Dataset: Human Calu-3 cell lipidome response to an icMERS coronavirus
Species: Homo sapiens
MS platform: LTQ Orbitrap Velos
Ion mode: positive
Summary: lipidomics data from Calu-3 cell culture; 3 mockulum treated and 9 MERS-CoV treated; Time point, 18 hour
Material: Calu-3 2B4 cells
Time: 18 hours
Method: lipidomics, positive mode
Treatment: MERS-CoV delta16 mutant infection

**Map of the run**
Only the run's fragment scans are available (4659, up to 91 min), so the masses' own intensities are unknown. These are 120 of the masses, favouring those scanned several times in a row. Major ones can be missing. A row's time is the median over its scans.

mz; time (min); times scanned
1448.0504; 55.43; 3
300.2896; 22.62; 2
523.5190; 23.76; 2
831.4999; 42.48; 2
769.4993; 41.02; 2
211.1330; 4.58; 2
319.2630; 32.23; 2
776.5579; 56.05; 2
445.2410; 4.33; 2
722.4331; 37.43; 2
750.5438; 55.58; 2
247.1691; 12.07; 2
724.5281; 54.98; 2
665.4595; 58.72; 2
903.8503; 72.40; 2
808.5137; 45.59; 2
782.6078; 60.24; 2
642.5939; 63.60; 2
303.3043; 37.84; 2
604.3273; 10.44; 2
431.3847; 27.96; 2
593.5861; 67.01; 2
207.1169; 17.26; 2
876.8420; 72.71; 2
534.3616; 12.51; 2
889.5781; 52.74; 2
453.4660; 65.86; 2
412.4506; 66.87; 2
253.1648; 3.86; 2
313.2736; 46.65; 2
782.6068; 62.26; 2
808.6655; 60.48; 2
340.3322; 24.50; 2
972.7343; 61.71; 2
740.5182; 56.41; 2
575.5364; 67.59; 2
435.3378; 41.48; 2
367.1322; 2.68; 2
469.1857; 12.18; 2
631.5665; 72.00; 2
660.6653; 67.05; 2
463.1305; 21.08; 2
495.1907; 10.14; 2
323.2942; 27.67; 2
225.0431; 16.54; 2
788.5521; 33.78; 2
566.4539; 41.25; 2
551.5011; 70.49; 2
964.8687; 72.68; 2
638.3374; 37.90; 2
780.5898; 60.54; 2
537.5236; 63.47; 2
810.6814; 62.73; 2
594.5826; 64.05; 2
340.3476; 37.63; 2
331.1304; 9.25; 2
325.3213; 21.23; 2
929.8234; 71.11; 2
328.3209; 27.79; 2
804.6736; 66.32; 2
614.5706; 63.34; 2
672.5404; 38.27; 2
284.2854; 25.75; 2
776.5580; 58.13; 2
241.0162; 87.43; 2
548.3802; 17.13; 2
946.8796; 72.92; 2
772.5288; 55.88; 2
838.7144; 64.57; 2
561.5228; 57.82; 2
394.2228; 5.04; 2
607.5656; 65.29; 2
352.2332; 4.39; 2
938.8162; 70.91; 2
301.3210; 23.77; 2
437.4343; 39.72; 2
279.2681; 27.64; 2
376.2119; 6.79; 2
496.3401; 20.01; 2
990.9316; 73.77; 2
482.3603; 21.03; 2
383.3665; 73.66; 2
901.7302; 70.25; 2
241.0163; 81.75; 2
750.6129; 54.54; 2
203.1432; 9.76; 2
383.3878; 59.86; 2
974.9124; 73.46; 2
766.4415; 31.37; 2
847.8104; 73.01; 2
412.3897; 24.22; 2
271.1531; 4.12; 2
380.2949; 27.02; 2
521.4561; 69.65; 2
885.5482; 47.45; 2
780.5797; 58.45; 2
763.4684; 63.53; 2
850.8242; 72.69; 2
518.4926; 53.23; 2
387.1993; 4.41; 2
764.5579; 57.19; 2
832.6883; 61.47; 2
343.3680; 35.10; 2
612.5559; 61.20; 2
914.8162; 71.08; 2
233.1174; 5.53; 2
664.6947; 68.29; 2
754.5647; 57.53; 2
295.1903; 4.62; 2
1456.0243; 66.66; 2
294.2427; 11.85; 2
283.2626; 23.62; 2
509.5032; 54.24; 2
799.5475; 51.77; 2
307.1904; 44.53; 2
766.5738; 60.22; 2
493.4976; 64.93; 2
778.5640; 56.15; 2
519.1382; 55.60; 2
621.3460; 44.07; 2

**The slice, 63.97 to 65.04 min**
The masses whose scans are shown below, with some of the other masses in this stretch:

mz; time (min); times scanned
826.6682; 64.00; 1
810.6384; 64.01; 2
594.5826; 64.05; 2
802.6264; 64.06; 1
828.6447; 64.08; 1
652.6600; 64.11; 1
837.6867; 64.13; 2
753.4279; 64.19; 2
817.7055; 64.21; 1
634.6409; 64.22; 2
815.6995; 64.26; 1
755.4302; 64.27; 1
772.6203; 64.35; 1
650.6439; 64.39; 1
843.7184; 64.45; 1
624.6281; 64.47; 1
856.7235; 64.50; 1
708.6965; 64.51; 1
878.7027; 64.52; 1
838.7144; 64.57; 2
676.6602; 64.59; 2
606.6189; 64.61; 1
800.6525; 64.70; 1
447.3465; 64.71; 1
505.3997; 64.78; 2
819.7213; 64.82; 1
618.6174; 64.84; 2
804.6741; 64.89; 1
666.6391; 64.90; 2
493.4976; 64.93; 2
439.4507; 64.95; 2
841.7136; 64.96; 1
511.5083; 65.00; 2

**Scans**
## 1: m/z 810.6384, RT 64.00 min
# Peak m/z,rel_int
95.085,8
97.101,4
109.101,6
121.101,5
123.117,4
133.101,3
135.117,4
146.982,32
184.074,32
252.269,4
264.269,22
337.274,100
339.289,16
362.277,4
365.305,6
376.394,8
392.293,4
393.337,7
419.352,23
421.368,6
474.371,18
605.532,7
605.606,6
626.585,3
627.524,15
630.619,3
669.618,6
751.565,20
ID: Ion formula probably C47H89NO7P+.
Peaks:
  95.085 = C7H11+
  109.101 = C8H13+
  121.101 = C9H13+
  184.074 = C5H15NO4P+
  252.269 = C17H34N+
  264.269 = C18H34N+
  337.274 = C21H37O3+
  339.289 = C21H39O3+
  365.305 = C23H41O3+
  376.394 = C26H50N+
  392.293 = C20H43NO4P+
  393.337 = C25H45O3+
  419.352 = C27H47O3+
  421.368 = C27H49O3+
  474.371 = C26H53NO4P+
  627.524 = C40H69NO4+•
  669.618 = C45H81O3+
  751.565 = C44H80O7P+

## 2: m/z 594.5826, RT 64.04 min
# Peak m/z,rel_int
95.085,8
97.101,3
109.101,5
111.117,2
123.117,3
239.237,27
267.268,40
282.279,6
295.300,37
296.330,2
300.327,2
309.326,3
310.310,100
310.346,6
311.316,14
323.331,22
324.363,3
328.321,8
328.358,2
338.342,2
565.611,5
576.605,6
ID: Ion formula probably C38H76NO3+. This scan alone may not settle the call.
Peaks:
  95.085 = C7H11+
  109.101 = C8H13+
  239.237 = C16H31O+
  267.268 = C18H35O+
  282.279 = C18H36NO+
  295.300 = C20H39O+
  310.310 = C20H40NO+
  323.331 = C22H43O+
  328.321 = C20H42NO2+
Possible structures for C38H75NO3 [M+H]+ (probability):
  2-(octadecanoylamino)ethyl octadecanoate, CCCCCCCCCCCCCCCCCC(=O)NCCOC(=O)CCCCCCCCCCCCCCCCC (27%)
  other (73%)

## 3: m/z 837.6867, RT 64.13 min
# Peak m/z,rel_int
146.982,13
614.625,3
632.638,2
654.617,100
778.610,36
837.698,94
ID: Probably SM 42:1;O2, C47H95N2O6P, as [M+Na]+.
Peaks:
  146.982 = C2H5NaO4P+
  778.610 = C44H86NNaO6P+

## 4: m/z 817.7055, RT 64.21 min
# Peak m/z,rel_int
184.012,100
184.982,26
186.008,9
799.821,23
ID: Ion formula probably C47H96N2O6P+. What was isolated is the M+2 isotope of that ion.

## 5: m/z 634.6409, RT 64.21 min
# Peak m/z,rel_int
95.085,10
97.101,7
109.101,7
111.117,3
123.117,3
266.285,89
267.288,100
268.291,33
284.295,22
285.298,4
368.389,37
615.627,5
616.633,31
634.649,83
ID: Ion formula probably C42H82NO2+. What was isolated is the M+2 isotope of that ion.

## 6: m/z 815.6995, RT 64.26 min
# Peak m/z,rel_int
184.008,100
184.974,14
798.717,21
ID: The ion is C47H96N2O6P+.

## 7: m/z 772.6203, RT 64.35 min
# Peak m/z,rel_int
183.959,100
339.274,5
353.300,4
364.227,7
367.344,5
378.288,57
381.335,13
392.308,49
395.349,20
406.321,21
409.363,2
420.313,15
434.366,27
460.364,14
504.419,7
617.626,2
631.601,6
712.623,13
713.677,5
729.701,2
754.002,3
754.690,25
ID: Ion formula probably C44H87NO7P+.

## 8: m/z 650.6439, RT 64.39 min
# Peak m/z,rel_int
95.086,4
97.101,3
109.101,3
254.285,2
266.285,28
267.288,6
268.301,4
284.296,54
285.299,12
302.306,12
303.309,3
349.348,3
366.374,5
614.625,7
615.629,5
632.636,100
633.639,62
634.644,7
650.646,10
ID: Tentatively the lipid Cer 42:1;O2 (C42H83NO3, [M+H]+).
Peaks:
  266.285 = C18H36N+
  268.301 = C18H38N+
  284.296 = C18H38NO+
  302.306 = C18H40NO2+
  366.374 = C24H48NO+
  614.625 = C42H80NO+
  632.636 = C42H82NO2+
  650.646 = C42H84NO3+ precursor

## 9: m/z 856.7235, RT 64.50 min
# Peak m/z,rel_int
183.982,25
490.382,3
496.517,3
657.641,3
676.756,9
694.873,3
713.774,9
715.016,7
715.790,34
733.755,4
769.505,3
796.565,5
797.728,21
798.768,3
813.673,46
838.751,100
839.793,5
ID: Ion formula probably C50H98NO9+. This scan alone may not settle the call. Some main peaks are unassigned, so the spectrum may be mixed.

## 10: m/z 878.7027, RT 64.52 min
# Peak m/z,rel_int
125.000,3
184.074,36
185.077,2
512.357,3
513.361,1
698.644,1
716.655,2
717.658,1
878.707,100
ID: ether phosphatidylcholine; PC O-44:5; C52H96NO7P; [M+H]+.
Peaks:
  125.000 = C2H6O4P+
  184.074 = C5H15NO4P+
  716.655 = C46H86NO4+
  878.707 = C52H97NO7P+ precursor

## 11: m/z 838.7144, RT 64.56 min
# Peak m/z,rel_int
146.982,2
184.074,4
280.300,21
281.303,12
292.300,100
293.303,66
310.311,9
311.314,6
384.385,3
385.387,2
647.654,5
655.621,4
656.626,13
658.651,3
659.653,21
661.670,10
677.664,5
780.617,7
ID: Tentatively the lipid HexCer 44:2;O2 (C50H95NO8, [M+H]+).
Peaks:
  280.300 = C19H38N+
  292.300 = C20H38N+
  310.311 = C20H40NO+
  656.626 = C48H80+•

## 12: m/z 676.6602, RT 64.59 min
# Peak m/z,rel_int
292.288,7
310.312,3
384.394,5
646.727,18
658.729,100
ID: Reads as inorganic or metal-containing ion.

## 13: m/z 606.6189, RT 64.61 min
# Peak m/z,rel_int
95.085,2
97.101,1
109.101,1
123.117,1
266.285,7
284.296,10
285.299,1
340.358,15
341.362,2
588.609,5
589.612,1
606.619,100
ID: Tentatively the lipid Cer 40:0;O2 (C40H81NO3, [M+H-H2O]+).
Peaks:
  95.085 = C7H11+
  97.101 = C7H13+
  109.101 = C8H13+
  123.117 = C9H15+
  266.285 = C18H36N+
  284.296 = C18H38NO+
  340.358 = C22H46NO+
  588.609 = C40H78NO+
  606.619 = C40H80NO2+ precursor

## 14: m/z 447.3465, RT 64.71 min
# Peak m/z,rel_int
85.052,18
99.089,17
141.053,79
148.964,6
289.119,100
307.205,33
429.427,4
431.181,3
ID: Ion formula probably C28H47O4+. This scan alone may not settle the call. Some main peaks are unassigned, so the spectrum may be mixed.

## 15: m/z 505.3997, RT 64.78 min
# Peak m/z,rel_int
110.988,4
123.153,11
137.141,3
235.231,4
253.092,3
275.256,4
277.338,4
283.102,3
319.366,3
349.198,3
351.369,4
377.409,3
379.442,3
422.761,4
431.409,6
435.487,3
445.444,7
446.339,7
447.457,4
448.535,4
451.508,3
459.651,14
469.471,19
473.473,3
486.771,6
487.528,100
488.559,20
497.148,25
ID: Ion formula probably C30H53N2O4+. This scan alone may not settle the call.

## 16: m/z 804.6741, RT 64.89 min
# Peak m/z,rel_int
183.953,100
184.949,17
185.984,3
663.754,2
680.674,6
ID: Ion formula probably C46H93NO7P+. What was isolated is the M+2 isotope of that ion.

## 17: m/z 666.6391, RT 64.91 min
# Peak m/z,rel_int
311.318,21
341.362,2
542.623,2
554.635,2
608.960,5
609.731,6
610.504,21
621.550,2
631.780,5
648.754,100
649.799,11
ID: Ion formula probably C42H84NO4+. Some main peaks are unassigned, so the spectrum may be mixed.

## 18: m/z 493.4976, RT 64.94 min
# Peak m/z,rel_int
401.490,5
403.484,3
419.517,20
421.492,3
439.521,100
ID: Ion formula probably C33H65O2+. This scan alone may not settle the call. Some main peaks are unassigned, so the spectrum may be mixed.

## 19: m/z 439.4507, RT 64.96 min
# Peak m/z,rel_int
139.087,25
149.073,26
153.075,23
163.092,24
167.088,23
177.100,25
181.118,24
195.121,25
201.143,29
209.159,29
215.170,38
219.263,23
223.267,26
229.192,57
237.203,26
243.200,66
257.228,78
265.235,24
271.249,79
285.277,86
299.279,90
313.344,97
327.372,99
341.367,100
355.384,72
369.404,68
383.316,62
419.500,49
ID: Ion formula probably C29H59O2+. This scan alone may not settle the call. Some main peaks are unassigned, so the spectrum may be mixed.

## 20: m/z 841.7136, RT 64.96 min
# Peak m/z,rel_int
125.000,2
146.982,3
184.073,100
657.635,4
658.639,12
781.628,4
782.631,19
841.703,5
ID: Lipid SM 44:2;O2 (C49H97N2O6P, [M+H]+); chains and positions are not fixed.
Peaks:
  184.073 = C5H15NO4P+
  657.635 = C48H81+

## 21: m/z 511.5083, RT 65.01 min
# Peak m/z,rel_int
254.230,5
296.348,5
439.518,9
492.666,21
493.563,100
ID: The ion is C33H67O3+. This scan alone may not settle the call.

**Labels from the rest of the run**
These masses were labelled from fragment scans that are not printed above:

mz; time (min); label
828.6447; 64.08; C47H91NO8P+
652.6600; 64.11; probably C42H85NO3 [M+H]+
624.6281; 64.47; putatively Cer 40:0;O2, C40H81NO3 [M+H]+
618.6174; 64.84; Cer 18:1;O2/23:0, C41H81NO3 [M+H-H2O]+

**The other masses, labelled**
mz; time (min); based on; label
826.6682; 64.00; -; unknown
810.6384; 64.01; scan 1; tentatively C47H89NO7P+
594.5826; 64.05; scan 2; tentatively C38H76NO3+
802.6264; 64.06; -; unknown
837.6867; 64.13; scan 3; likely SM 42:1;O2, C47H95N2O6P [M+Na]+
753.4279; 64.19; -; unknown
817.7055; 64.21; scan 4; perhaps an isotope peak of C47H96N2O6P+
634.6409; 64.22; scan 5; perhaps an isotope peak of C42H82NO2+
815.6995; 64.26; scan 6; probably C47H96N2O6P+
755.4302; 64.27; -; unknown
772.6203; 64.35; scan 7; tentatively C44H87NO7P+
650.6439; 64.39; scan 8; tentatively Cer 42:1;O2, C42H83NO3 [M+H]+
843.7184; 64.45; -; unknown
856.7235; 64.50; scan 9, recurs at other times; tentatively C50H98NO9+ (the spectrum may be mixed) (perhaps background, or a peak's tail)
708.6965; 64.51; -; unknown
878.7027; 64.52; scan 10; PC O-44:5, C52H96NO7P [M+H]+
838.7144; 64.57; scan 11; tentatively HexCer 44:2;O2, C50H95NO8 [M+H]+
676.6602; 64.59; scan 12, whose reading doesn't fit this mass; unknown
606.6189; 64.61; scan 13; tentatively Cer 40:0;O2, C40H81NO3 [M+H-H2O]+
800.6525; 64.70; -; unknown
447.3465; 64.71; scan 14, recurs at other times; tentatively C28H47O4+ (the spectrum may be mixed) (perhaps background, or a peak's tail)
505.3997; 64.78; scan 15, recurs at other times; tentatively C30H53N2O4+ (perhaps background, or a peak's tail)
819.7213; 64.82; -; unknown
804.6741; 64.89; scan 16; perhaps an isotope peak of C46H93NO7P+
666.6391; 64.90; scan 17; tentatively C42H84NO4+ (the spectrum may be mixed)
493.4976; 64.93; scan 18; tentatively C33H65O2+ (the spectrum may be mixed)
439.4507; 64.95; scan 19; tentatively C29H59O2+ (the spectrum may be mixed)
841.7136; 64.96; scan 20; SM 44:2;O2, C49H97N2O6P [M+H]+
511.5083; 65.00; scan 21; probably C33H67O3+